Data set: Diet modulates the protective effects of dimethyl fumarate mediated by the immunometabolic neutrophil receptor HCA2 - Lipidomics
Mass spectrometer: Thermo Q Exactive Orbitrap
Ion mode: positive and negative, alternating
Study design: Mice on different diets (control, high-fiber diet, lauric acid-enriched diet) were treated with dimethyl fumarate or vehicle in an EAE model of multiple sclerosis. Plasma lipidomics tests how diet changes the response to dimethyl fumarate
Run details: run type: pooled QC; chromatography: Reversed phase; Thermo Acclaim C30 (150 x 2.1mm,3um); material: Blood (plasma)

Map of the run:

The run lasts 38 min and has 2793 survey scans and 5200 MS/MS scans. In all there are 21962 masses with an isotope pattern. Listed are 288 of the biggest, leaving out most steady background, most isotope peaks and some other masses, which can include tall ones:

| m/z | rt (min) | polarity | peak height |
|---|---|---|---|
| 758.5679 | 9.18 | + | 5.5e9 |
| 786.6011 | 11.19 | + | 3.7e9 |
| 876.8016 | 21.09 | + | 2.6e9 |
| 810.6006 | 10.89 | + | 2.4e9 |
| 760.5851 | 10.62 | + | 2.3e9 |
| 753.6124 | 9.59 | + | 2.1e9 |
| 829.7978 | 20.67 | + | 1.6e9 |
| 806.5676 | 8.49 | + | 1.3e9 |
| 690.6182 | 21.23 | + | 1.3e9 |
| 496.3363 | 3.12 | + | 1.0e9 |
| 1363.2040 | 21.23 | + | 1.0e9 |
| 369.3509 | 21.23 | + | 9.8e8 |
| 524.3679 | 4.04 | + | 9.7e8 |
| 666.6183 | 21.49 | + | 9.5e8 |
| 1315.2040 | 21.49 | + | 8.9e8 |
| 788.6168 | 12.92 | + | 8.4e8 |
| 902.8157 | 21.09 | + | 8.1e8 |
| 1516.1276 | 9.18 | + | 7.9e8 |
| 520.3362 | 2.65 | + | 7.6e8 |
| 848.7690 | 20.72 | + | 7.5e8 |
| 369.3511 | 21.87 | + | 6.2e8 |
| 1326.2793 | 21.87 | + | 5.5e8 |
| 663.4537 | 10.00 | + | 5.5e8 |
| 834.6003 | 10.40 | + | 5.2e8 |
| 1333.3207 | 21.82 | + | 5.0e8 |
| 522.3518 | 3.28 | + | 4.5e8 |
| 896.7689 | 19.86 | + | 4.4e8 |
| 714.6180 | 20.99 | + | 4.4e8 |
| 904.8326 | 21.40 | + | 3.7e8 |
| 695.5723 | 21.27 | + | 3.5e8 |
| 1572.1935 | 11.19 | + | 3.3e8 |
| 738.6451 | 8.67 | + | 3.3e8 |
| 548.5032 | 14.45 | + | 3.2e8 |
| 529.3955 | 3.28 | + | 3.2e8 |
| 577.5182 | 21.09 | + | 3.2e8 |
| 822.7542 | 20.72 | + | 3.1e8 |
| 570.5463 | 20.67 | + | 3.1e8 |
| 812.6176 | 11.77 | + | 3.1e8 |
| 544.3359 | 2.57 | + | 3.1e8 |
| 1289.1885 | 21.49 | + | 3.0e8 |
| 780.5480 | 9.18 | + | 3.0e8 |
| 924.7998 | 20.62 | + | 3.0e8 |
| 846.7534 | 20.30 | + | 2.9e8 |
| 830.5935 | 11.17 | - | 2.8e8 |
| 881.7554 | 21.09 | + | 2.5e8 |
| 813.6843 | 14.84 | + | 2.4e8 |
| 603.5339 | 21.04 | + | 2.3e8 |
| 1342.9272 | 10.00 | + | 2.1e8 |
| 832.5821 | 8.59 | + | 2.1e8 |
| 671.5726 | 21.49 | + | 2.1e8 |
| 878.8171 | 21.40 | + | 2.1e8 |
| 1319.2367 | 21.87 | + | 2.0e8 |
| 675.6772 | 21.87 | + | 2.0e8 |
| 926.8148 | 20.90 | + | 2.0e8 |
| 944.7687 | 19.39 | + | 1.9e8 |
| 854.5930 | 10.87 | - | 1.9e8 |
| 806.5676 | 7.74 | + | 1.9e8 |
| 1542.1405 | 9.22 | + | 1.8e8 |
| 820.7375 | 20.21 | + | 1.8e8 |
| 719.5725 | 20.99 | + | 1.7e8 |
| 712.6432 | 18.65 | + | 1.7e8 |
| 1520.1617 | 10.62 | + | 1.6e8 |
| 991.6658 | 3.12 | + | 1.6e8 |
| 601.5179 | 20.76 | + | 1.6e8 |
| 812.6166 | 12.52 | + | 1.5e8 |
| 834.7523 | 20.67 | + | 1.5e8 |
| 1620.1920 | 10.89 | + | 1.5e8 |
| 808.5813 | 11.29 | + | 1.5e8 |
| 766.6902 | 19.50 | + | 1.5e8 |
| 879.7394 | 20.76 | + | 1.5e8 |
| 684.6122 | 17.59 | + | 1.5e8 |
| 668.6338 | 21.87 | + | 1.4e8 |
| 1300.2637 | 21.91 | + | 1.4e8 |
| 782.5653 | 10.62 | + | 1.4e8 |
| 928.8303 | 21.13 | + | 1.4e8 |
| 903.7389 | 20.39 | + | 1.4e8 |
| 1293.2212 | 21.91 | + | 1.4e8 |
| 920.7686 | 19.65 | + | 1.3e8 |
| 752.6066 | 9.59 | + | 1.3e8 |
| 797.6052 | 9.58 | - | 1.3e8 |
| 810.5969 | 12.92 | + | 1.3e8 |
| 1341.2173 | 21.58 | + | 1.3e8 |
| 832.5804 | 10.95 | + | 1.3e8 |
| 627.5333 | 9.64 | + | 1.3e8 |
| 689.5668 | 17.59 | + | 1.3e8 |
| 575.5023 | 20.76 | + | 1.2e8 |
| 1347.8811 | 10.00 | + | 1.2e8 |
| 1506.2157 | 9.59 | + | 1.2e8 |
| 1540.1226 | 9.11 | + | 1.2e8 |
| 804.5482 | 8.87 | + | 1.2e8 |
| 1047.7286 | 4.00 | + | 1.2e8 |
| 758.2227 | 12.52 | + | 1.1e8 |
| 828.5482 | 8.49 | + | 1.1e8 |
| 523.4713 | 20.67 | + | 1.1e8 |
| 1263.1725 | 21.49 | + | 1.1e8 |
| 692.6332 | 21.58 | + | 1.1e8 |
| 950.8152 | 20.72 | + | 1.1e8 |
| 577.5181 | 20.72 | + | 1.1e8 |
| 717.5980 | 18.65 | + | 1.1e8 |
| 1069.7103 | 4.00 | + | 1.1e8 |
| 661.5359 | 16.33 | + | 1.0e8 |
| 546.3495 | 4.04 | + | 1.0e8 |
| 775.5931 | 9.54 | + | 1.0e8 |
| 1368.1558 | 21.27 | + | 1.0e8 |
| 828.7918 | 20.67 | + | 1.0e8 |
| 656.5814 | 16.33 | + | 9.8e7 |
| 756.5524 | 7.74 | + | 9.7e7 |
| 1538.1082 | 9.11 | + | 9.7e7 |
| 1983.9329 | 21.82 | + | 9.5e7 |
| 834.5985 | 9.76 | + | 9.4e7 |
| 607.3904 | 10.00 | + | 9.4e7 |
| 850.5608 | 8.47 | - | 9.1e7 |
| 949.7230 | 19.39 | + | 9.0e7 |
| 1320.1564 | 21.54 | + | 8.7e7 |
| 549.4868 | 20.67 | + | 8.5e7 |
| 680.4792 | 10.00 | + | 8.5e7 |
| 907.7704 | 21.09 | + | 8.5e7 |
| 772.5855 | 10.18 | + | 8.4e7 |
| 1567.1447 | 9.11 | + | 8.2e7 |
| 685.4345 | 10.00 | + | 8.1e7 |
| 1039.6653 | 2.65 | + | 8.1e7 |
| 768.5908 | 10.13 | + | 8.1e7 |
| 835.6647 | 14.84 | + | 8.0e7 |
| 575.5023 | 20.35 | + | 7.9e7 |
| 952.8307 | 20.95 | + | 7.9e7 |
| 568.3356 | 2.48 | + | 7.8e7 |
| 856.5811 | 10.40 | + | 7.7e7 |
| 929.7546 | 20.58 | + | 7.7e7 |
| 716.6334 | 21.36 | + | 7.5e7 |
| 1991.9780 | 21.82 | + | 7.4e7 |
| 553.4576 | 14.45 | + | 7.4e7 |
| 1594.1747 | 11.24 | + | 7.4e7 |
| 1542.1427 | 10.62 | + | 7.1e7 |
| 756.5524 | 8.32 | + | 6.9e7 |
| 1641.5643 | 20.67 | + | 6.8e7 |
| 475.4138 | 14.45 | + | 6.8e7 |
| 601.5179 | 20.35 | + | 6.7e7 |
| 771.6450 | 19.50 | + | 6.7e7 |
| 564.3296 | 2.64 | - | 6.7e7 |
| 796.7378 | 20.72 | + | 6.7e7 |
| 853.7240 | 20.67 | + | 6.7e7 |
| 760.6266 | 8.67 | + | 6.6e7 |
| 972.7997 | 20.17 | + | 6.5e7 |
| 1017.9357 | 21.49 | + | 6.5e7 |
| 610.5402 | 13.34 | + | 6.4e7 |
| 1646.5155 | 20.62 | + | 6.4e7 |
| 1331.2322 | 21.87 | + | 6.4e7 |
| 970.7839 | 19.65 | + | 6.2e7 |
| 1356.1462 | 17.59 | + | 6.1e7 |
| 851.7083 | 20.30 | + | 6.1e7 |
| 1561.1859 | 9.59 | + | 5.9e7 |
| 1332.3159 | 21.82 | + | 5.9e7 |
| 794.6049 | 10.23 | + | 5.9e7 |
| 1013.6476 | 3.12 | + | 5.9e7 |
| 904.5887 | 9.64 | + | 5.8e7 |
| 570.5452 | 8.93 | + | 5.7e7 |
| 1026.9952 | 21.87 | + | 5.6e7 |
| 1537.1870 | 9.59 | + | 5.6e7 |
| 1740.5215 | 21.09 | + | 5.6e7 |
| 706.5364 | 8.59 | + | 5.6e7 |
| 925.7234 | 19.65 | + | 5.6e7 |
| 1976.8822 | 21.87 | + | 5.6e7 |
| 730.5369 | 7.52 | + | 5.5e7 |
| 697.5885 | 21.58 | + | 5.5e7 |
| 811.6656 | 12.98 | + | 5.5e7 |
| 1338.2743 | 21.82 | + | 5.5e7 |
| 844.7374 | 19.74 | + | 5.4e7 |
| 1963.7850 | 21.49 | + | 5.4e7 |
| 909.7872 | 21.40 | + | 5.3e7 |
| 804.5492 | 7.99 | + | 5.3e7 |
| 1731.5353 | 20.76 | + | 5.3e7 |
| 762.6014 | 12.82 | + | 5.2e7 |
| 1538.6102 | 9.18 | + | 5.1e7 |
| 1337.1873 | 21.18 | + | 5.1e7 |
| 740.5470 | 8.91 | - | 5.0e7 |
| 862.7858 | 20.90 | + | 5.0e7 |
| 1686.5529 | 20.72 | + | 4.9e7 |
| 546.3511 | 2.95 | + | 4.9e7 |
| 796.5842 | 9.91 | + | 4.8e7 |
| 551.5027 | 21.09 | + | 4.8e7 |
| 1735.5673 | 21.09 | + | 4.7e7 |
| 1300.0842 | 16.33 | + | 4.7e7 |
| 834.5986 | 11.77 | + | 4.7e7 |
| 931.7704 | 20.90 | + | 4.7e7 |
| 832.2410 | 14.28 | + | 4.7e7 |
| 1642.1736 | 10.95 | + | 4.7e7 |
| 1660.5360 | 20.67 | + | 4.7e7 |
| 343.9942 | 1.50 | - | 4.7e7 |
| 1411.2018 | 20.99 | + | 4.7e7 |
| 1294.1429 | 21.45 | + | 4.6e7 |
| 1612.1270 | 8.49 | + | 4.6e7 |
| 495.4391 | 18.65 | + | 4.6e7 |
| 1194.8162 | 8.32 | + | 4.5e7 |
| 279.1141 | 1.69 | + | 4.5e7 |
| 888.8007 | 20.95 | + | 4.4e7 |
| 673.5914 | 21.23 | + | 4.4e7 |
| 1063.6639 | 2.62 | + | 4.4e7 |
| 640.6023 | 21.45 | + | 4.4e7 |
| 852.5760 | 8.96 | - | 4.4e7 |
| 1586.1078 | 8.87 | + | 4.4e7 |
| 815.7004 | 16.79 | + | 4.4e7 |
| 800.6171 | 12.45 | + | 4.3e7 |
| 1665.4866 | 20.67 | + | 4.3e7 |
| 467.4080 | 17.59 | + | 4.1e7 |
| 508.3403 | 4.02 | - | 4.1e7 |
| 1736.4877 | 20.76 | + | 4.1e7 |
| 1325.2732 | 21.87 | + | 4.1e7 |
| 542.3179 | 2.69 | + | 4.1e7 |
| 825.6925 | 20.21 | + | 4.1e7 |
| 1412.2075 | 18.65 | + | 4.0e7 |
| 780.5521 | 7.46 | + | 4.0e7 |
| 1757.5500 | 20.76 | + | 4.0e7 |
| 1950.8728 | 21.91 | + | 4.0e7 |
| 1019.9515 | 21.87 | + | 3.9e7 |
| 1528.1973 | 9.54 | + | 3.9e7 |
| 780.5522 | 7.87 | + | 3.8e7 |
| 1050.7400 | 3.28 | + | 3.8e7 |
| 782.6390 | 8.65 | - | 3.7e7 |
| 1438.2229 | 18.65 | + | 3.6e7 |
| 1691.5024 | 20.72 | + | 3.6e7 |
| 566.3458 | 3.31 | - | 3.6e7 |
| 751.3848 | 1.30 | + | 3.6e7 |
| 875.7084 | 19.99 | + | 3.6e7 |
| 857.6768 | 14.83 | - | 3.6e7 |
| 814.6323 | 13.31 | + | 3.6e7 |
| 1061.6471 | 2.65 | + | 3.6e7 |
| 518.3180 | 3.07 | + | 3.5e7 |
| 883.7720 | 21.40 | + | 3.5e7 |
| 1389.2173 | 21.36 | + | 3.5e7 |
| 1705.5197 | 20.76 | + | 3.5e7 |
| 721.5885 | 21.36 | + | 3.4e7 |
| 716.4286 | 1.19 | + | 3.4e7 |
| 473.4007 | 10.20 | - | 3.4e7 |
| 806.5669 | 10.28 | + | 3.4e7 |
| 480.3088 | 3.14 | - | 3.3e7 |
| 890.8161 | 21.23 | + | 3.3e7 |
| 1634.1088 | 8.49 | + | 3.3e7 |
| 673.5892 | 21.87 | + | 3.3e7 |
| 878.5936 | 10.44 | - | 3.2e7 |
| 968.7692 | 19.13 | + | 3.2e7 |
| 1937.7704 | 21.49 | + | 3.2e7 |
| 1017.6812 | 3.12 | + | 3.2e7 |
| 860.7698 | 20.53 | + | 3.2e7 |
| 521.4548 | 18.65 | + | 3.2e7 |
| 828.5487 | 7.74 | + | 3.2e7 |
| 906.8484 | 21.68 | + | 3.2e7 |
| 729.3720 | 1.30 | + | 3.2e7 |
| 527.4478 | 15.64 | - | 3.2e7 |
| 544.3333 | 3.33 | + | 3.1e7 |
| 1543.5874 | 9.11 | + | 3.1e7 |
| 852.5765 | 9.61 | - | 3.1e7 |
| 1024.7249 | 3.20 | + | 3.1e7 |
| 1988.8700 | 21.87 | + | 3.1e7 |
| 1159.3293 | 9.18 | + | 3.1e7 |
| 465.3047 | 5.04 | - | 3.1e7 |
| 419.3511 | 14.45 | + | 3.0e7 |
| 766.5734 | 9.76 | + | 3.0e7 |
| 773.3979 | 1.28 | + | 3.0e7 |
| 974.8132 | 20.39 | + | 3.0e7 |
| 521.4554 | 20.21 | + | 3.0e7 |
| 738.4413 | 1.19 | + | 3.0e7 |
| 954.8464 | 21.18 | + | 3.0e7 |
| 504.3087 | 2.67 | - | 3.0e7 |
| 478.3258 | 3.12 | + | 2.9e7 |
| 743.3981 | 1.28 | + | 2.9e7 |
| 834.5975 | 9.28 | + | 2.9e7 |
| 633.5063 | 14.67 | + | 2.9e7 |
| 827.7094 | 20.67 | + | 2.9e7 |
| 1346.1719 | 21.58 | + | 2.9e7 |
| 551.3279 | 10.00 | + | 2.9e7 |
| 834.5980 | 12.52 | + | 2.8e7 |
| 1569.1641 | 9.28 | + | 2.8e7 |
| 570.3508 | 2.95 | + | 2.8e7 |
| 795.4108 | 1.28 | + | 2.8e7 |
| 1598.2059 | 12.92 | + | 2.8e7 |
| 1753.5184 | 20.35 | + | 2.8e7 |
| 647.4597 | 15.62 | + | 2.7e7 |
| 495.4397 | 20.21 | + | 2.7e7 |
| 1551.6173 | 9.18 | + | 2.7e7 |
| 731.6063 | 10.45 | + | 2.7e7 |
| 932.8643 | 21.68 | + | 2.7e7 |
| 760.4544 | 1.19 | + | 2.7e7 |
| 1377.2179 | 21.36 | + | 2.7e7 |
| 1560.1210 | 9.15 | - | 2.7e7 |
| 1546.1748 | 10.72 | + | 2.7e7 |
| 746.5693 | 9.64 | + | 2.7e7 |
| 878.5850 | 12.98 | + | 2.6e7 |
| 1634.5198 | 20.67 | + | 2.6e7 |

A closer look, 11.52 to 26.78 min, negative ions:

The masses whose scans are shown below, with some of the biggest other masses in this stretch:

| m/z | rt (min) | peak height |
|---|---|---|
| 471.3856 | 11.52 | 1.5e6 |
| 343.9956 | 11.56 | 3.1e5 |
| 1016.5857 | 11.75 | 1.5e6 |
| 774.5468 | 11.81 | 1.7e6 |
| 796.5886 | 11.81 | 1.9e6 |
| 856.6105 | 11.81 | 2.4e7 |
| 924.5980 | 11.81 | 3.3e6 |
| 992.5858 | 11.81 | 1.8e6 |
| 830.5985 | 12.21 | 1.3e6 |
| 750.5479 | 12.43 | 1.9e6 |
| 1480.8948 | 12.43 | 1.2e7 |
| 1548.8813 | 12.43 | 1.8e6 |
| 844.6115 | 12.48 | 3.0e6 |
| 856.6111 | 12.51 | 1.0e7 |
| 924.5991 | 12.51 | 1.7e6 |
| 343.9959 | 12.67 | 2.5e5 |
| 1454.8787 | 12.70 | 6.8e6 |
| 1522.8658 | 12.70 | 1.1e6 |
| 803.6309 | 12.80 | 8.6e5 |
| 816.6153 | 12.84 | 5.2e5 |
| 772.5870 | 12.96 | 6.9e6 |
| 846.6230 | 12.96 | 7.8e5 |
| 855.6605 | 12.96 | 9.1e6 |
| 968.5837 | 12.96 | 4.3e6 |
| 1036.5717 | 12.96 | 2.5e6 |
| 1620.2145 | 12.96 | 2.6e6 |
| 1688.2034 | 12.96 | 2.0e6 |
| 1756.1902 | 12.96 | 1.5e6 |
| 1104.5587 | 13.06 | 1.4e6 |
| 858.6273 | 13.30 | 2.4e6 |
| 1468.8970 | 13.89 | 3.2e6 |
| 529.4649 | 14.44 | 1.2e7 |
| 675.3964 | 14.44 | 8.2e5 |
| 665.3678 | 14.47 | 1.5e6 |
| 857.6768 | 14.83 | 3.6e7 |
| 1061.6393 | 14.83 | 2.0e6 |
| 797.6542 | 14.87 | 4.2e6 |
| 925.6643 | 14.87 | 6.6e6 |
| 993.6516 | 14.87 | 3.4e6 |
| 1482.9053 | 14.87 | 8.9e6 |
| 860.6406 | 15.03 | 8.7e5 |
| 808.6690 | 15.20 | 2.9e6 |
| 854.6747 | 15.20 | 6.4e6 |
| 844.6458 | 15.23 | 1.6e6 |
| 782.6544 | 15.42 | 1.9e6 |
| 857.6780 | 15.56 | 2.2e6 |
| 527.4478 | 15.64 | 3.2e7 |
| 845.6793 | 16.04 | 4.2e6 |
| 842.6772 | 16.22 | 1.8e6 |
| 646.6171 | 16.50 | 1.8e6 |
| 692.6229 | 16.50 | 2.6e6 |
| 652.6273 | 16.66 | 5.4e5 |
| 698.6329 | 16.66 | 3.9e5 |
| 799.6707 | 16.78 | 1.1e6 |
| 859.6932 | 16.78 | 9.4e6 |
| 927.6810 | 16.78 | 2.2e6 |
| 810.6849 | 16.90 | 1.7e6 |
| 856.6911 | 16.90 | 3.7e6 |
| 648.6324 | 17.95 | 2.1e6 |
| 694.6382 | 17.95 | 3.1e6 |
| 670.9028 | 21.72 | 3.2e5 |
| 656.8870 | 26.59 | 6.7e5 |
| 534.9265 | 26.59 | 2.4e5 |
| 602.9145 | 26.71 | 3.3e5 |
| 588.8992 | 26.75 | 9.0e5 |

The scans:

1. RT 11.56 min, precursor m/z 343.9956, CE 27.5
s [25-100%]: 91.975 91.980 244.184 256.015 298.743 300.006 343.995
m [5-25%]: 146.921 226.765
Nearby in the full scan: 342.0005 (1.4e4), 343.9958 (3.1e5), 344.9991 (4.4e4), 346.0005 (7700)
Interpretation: Neutral losses: CO2 to 300.006.

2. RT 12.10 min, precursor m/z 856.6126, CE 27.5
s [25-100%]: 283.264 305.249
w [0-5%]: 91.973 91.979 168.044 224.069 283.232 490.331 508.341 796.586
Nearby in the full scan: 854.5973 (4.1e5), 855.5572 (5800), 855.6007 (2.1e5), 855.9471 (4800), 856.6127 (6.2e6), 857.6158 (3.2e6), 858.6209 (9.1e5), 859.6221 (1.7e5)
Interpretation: Likely formula C46H86NO8P ([M+HCOO]-, ion C47H87NO10P-). Estimated probability 1.00. Class: Glycerophospholipids.
Peaks:
283.264 = C18H35O2-
305.249 = C20H33O2-
508.341 = C25H51NO7P-
796.586 = C45H83NO8P-

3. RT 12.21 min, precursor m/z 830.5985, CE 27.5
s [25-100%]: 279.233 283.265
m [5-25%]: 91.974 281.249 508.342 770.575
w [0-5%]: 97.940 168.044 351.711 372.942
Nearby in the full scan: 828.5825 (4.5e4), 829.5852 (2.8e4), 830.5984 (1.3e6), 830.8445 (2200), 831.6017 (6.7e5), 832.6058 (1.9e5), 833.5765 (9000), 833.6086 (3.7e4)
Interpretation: Likely formula C44H84NO8P ([M+HCOO]-, ion C45H85NO10P-). Estimated probability 0.98. Class: Glycerophospholipids.
Peaks:
168.044 = C4H11NO4P-
279.233 = C18H31O2-
281.249 = C18H33O2-
283.265 = C18H35O2-
508.342 = C25H51NO7P-
770.575 = C43H81NO8P-

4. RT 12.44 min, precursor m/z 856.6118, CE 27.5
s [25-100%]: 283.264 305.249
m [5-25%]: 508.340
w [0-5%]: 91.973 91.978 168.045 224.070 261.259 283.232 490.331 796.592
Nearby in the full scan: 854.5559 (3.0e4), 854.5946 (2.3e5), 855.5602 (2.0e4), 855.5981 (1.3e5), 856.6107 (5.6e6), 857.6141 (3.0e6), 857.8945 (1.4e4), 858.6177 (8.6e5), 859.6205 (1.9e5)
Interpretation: Likely formula C46H86NO8P ([M+HCOO]-, ion C47H87NO10P-). Estimated probability 1.00. Class: Glycerophospholipids.
Peaks:
283.264 = C18H35O2-
305.249 = C20H33O2-
508.340 = C25H51NO7P-
796.592 = C45H83NO8P-

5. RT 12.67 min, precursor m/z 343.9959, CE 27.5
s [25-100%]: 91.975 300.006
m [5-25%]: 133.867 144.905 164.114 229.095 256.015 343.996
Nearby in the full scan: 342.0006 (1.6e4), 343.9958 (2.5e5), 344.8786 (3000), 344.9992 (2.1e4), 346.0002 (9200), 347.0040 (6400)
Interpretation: Neutral losses: CO2 to 300.006. Formula candidates: C7H11N3O9PS- 0.18; C8H12NO10P2- 0.12.

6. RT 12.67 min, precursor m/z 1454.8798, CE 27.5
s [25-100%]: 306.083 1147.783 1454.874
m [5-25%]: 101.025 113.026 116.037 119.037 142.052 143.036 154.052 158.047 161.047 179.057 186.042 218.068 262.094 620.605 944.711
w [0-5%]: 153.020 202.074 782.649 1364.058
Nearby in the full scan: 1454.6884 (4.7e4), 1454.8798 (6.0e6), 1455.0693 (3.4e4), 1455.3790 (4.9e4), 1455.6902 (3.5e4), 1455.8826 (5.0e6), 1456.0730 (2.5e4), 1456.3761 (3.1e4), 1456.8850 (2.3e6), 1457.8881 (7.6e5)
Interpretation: Tentatively CCCCCCCCCCCCCC=CC(O)C(COC1OC(CO)C(OC2OC(CO)C(OC3OC(CO)C(O)C(O)C3NC(C)=O)C(OC3(C(=O)O)CC(O)C(NC(=O)CO)C(C(O)C(O)CO)O3)C2O)C(O)C1O)NC(=O)CCCCCCCCCCCCCCCCCCCCC or a related isomer (C71H129N3O27, [M-H]-). Estimated probability 0.52. Class: Sphingolipids.
Peaks:
101.025 = C4H5O3-
113.026 = C5H5O3-
142.052 = C6H8NO3-
143.036 = C6H7O4-
154.052 = C7H8NO3-
158.047 = C6H8NO4-
161.047 = C6H9O5-
179.057 = C6H11O6-
186.042 = C7H8NO5-
202.074 = C8H12NO5-
218.068 = C8H12NO6-
262.094 = C10H16NO7-
306.083 = C11H16NO9-
944.711 = C52H98NO13-
1454.874 = C71H128N3O27- precursor
Structure candidates for C71H129N3O27 [M-H]-, most likely first:
CCCCCCCCCCCCCC=CC(O)C(COC1OC(CO)C(OC2OC(CO)C(OC3OC(CO)C(O)C(O)C3NC(C)=O)C(OC3(C(=O)O)CC(O)C(NC(=O)CO)C(C(O)C(O)CO)O3)C2O)C(O)C1O)NC(=O)CCCCCCCCCCCCCCCCCCCCC, p=0.17
none of these, p=0.83

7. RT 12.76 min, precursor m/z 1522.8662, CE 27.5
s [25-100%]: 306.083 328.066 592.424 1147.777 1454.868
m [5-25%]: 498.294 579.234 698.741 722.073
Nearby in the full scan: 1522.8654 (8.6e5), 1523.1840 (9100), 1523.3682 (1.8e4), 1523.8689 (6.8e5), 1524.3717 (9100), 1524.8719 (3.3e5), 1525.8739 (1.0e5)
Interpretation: Elutes with scan 6, and the two masses fit one molecule, C71H129N3O27, as [M-H]- there and [M-H+HCOONa]- here. Tentatively CCCCCCCCCCCCCC=CC(O)C(COC1OC(CO)C(OC2OC(CO)C(OC3OC(CO)C(O)C(O)C3NC(C)=O)C(OC3(C(=O)O)CC(O)C(NC(=O)CO)C(C(O)C(O)CO)O3)C2O)C(O)C1O)NC(=O)CCCCCCCCCCCCCCCCCCCCC or a related isomer (C71H129N3O27, [M-H+HCOONa]-). Another ion of the same compound would help confirm this. Estimated probability 0.50.

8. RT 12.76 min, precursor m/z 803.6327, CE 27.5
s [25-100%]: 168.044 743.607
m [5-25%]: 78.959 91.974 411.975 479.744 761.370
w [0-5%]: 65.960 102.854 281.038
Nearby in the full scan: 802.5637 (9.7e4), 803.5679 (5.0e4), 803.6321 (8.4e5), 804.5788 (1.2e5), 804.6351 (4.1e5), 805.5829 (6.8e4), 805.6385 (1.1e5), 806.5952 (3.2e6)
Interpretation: Probably SM 38:1;O2, C43H87N2O6P, as [M+HCOO]-. Estimated probability 0.86.
Peaks:
78.959 = O3P-
168.044 = C4H11NO4P-
743.607 = C42H84N2O6P-

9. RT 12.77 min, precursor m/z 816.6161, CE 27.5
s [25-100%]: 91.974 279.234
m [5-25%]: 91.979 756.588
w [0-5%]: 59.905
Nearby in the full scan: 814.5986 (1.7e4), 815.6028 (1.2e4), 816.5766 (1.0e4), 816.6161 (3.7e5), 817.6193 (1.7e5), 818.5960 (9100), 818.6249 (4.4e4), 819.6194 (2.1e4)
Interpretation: Likely formula C44H86NO7P ([M+HCOO]-, ion C45H87NO9P-). Estimated probability 0.89. Class: Glycerophospholipids. A better scan would help confirm this.
Peaks:
279.234 = C18H31O2-

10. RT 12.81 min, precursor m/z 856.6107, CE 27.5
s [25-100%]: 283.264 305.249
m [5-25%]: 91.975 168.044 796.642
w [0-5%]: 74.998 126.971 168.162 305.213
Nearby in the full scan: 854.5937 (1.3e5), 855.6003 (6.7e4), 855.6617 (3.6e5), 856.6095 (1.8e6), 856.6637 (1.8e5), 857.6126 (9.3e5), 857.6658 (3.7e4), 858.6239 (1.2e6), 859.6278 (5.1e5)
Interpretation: Likely formula C46H86NO8P ([M+HCOO]-, ion C47H87NO10P-). Estimated probability 0.98. Class: Glycerophospholipids.
Peaks:
168.044 = C4H11NO4P-
283.264 = C18H35O2-
305.249 = C20H33O2-

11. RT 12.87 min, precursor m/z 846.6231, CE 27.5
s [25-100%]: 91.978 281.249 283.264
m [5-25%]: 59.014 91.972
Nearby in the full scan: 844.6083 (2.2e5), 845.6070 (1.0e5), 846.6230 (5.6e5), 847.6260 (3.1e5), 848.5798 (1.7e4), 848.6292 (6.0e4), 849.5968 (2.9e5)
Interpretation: Ion formula C46H89NO10P-; adduct and structure open. Estimated probability 0.97. Class: Glycerophospholipids.
Peaks:
59.014 = C2H3O2-
281.249 = C18H33O2-
283.264 = C18H35O2-

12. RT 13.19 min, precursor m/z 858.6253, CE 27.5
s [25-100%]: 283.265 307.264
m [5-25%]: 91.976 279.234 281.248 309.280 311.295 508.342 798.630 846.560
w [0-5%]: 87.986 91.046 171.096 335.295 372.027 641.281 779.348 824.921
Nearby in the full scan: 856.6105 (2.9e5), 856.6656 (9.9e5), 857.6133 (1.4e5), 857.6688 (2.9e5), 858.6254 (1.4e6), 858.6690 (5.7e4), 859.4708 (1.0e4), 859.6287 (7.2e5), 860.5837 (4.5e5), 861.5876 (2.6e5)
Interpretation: Lipid PC 38:2 (C46H88NO8P, [M+HCOO]-); chains and positions are not fixed. Estimated probability 0.93.
Peaks:
279.234 = C18H31O2-
281.248 = C18H33O2-
283.265 = C18H35O2-
307.264 = C20H35O2-
309.280 = C20H37O2-
311.295 = C20H39O2-
335.295 = C22H39O2-
508.342 = C25H51NO7P-

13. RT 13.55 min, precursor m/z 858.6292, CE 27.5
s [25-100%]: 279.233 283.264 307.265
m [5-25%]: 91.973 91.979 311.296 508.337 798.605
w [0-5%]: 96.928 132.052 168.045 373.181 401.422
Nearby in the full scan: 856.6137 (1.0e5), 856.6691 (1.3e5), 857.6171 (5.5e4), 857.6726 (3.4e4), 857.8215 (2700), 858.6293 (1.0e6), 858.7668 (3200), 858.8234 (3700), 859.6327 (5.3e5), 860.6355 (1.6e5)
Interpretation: Lipid PC 38:2 (C46H88NO8P, [M+HCOO]-); chains and positions are not fixed. Estimated probability 0.96.
Peaks:
168.045 = C4H11NO4P-
279.233 = C18H31O2-
283.264 = C18H35O2-
307.265 = C20H35O2-
311.296 = C20H39O2-
798.605 = C45H85NO8P-

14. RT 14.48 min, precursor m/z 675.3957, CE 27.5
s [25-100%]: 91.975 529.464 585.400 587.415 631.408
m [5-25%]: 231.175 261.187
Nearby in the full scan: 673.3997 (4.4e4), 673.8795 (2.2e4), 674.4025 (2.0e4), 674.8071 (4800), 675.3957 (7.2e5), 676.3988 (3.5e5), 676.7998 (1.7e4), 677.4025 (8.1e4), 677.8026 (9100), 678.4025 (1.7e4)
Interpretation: Neutral losses: CO2 to 631.408. Formula candidates: C38H61O6P2- 0.21.

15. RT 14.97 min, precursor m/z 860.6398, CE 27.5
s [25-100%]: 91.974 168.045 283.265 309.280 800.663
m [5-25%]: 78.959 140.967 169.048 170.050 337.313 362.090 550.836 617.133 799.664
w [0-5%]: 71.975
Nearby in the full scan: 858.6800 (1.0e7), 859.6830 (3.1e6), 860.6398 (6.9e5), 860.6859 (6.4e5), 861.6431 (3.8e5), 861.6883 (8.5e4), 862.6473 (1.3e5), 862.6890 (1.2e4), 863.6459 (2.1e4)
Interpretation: Likely formula C46H90NO8P ([M+HCOO]-, ion C47H91NO10P-). Estimated probability 0.92. Class: Glycerophospholipids.
Peaks:
78.959 = O3P-
168.045 = C4H11NO4P-
283.265 = C18H35O2-
309.280 = C20H37O2-
337.313 = C22H41O2-

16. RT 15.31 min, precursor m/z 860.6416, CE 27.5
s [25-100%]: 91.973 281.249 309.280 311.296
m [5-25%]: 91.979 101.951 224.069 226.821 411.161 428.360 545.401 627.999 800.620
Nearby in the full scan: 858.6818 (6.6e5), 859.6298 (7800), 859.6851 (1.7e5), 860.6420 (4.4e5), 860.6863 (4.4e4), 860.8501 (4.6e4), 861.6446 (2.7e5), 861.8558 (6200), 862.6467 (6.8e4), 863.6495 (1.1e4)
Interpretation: Lipid: PC 18:1_20:0 (C46H90NO8P, [M+HCOO]-). Double-bond positions are not determined.
Peaks:
224.069 = C7H15NO5P-
281.249 = C18H33O2-
309.280 = C20H37O2-
311.296 = C20H39O2-
545.401 = C30H58O6P-
800.620 = C45H87NO8P-

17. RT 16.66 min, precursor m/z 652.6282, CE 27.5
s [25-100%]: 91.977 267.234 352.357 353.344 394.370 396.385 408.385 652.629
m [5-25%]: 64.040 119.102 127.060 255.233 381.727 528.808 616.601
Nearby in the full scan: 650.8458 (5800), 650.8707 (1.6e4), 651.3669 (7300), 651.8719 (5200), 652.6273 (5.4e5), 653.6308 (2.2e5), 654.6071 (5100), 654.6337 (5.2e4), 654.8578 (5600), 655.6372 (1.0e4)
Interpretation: A weak lead: Cer 41:0;O3, C41H83NO4, [M-H]-. Estimated probability 0.62.
Peaks:
64.040 = CH6NO2-
255.233 = C16H31O2-
267.234 = C17H31O2-
352.357 = C23H46NO-
353.344 = C23H45O2-
394.370 = C25H48NO2-
396.385 = C25H50NO2-
408.385 = C26H50NO2-
652.629 = C41H82NO4- precursor

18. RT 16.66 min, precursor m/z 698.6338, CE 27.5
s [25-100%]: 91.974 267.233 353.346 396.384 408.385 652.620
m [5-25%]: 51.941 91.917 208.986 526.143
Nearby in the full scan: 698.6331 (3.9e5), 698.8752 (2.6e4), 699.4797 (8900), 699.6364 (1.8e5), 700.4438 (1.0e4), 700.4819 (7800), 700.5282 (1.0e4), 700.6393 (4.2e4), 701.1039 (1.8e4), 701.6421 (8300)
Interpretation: Elutes with scan 17, and the two masses fit one molecule, C41H83NO4, as [M-H]- there and [M+HCOO]- here. That would make the ion C42H84NO6-.
Peaks:
267.233 = C17H31O2-
353.346 = C23H45O2-
396.384 = C25H50NO2-
408.385 = C26H50NO2-

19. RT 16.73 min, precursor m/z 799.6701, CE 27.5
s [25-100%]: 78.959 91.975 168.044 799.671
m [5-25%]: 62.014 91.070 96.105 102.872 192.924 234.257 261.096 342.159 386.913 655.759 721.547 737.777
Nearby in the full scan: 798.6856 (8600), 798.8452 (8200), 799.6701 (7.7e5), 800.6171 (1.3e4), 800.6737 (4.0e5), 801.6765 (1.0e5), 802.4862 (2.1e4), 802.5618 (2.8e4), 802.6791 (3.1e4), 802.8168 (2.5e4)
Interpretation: Ion formula C46H92N2O6P-; adduct and structure open. Another ion of the same compound would help confirm this. Estimated probability 0.96.
Peaks:
78.959 = O3P-
168.044 = C4H11NO4P-
799.671 = C46H92N2O6P- precursor

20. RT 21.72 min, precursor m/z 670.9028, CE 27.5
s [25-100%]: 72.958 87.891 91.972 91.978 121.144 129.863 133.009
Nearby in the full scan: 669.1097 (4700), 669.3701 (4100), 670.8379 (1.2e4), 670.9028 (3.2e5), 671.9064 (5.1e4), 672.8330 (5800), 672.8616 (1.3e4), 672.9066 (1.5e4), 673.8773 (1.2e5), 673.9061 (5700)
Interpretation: Likely inorganic or metal-containing ion. Estimated probability 0.65.

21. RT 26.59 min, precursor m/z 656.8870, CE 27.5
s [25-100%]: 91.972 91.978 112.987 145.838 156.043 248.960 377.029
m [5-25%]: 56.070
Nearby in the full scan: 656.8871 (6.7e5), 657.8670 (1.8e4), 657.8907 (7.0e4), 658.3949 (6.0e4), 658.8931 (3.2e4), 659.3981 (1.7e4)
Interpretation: Likely inorganic or metal-containing ion. Estimated probability 0.80.

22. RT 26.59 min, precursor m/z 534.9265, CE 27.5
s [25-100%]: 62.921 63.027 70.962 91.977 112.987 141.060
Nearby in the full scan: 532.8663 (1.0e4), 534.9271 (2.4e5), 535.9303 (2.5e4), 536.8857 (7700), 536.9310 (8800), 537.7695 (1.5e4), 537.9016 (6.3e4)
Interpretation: Likely inorganic or metal-containing ion. Estimated probability 0.65.

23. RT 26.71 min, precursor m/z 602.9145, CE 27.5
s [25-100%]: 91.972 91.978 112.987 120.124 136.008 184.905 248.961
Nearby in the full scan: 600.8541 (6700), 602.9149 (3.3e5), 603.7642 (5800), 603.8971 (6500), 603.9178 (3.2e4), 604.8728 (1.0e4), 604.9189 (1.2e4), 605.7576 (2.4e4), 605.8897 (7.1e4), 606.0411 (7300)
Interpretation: Likely inorganic or metal-containing ion. Estimated probability 0.80.

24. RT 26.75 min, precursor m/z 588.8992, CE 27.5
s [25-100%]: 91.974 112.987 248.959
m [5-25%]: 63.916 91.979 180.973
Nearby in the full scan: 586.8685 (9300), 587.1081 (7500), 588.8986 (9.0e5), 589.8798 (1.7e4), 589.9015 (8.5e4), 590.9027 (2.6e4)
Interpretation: Likely inorganic or metal-containing ion. Estimated probability 0.80.

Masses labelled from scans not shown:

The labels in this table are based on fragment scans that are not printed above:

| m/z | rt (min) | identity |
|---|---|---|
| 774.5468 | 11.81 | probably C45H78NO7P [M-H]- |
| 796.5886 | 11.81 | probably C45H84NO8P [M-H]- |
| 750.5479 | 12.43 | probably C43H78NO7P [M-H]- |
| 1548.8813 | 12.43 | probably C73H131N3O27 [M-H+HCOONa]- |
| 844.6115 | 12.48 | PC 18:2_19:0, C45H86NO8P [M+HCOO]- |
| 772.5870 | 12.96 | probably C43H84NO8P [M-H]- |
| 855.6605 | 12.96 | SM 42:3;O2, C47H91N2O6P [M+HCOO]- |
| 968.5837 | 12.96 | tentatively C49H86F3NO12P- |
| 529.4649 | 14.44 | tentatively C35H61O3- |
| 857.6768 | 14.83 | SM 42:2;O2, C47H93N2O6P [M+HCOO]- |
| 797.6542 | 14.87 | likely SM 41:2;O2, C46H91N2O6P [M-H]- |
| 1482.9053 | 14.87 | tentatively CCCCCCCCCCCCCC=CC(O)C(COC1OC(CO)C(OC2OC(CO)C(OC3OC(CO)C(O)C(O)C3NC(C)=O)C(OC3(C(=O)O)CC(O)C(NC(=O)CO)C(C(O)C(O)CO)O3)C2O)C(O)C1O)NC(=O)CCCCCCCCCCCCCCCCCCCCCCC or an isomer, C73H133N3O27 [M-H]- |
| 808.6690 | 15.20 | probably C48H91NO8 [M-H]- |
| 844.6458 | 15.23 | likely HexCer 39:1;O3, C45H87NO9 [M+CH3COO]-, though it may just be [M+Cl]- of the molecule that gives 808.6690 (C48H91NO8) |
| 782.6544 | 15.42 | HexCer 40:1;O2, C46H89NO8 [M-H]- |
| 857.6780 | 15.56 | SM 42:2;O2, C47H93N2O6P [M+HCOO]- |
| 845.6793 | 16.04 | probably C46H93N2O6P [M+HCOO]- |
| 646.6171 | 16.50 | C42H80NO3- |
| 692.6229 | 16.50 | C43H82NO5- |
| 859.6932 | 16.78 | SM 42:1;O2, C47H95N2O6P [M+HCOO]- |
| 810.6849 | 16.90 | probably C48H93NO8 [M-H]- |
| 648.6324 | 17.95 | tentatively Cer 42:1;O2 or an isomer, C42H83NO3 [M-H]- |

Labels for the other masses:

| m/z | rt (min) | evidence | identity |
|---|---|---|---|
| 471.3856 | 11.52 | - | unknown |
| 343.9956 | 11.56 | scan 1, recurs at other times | unknown (perhaps background, or a peak's tail) |
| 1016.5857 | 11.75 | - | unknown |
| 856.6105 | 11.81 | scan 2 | probably C46H86NO8P [M+HCOO]- |
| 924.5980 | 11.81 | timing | probably [M+HCOO+HCOONa]- of the molecule that gives 856.6105 (C46H86NO8P) |
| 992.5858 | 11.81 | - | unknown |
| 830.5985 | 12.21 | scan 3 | probably C44H84NO8P [M+HCOO]- |
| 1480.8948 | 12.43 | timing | probably [M-H]- of the molecule that gives 1548.8813 (C73H131N3O27) |
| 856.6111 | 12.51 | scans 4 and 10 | probably C46H86NO8P [M+HCOO]- |
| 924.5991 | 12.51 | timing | probably [M+HCOO+HCOONa]- of the molecule that gives 856.6111 (C46H86NO8P) |
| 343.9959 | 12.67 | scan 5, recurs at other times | unknown (perhaps background, or a peak's tail) |
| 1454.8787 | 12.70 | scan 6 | tentatively CCCCCCCCCCCCCC=CC(O)C(COC1OC(CO)C(OC2OC(CO)C(OC3OC(CO)C(O)C(O)C3NC(C)=O)C(OC3(C(=O)O)CC(O)C(NC(=O)CO)C(C(O)C(O)CO)O3)C2O)C(O)C1O)NC(=O)CCCCCCCCCCCCCCCCCCCCC or an isomer, C71H129N3O27 [M-H]- |
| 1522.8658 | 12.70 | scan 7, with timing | probably [M-H+HCOONa]- of the molecule that gives 1454.8787 (C71H129N3O27) |
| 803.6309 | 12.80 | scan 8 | likely SM 38:1;O2, C43H87N2O6P [M+HCOO]- |
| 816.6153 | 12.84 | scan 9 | probably C44H86NO7P [M+HCOO]- |
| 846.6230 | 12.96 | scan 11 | C46H89NO10P- |
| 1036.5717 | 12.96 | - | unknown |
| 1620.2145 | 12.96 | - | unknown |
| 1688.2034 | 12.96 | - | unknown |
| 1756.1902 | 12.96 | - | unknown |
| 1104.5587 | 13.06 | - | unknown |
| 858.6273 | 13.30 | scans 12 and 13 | PC 38:2, C46H88NO8P [M+HCOO]- |
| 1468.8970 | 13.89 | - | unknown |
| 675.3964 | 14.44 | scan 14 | unknown |
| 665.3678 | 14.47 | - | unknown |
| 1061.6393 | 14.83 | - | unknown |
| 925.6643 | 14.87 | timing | probably [M+HCOO+HCOONa]- of the molecule that gives 857.6768 (SM 42:2;O2) |
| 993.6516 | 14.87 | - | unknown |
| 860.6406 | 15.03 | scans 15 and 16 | PC 18:1_20:0, C46H90NO8P [M+HCOO]- |
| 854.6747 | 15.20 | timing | probably [M+HCOO]- of the molecule that gives 808.6690 (C48H91NO8) |
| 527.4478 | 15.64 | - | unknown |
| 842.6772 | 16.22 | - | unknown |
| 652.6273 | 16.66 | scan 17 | tentatively Cer 41:0;O3, C41H83NO4 [M-H]- |
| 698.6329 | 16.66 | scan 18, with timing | probably [M+HCOO]- of the molecule that gives 652.6273 (tentatively Cer 41:0;O3) |
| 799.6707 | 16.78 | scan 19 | probably C46H92N2O6P- |
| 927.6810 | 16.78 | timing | probably [M+HCOO+HCOONa]- of the molecule that gives 859.6932 (SM 42:1;O2) |
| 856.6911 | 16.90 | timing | probably [M+HCOO]- of the molecule that gives 810.6849 (C48H93NO8) |
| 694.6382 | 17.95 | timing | probably [M+HCOO]- of the molecule that gives 648.6324 (tentatively Cer 42:1;O2 or an isomer) |
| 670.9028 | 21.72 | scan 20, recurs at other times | probably an inorganic or metal-containing ion (perhaps background, or a peak's tail) |
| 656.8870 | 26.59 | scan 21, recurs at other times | probably an inorganic or metal-containing ion (perhaps background, or a peak's tail) |
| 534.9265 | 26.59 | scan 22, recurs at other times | probably an inorganic or metal-containing ion (perhaps background, or a peak's tail) |
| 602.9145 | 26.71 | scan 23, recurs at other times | probably an inorganic or metal-containing ion (perhaps background, or a peak's tail) |
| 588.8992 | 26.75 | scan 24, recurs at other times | probably an inorganic or metal-containing ion (perhaps background, or a peak's tail) |

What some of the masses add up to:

- At 11.81 min, 2 masses probably come from one molecule, C46H86NO8P: 856.6105 [M+HCOO]- and 924.5980 [M+HCOO+HCOONa]-.
- At 12.43 min, 2 masses probably come from one molecule, C73H131N3O27: 1548.8813 [M-H+HCOONa]- and 1480.8948 [M-H]-.
- At 12.51 min, 2 masses probably come from one molecule, C46H86NO8P: 856.6111 [M+HCOO]- and 924.5991 [M+HCOO+HCOONa]-.
- At 12.70 min, 2 masses probably come from one molecule, tentatively CCCCCCCCCCCCCC=CC(O)C(COC1OC(CO)C(OC2OC(CO)C(OC3OC(CO)C(O)C(O)C3NC(C)=O)C(OC3(C(=O)O)CC(O)C(NC(=O)CO)C(C(O)C(O)CO)O3)C2O)C(O)C1O)NC(=O)CCCCCCCCCCCCCCCCCCCCC or an isomer (C71H129N3O27): 1454.8787 [M-H]- and 1522.8658 [M-H+HCOONa]-.
- At 14.83 min, 2 masses probably come from one molecule, SM 42:2;O2 (C47H93N2O6P): 857.6768 [M+HCOO]- and 925.6643 [M+HCOO+HCOONa]-.
- At 15.20 min, 2 masses probably come from one molecule, C48H91NO8: 808.6690 [M-H]- and 854.6747 [M+HCOO]-.
- At 16.66 min, 2 masses probably come from one molecule, tentatively Cer 41:0;O3 (C41H83NO4): 652.6273 [M-H]- and 698.6329 [M+HCOO]-.
- At 16.78 min, 2 masses probably come from one molecule, SM 42:1;O2 (C47H95N2O6P): 859.6932 [M+HCOO]- and 927.6810 [M+HCOO+HCOONa]-.
- At 16.90 min, 2 masses probably come from one molecule, C48H93NO8: 810.6849 [M-H]- and 856.6911 [M+HCOO]-.
- At 17.95 min, 2 masses probably come from one molecule, tentatively Cer 42:1;O2 or an isomer (C42H83NO3): 648.6324 [M-H]- and 694.6382 [M+HCOO]-.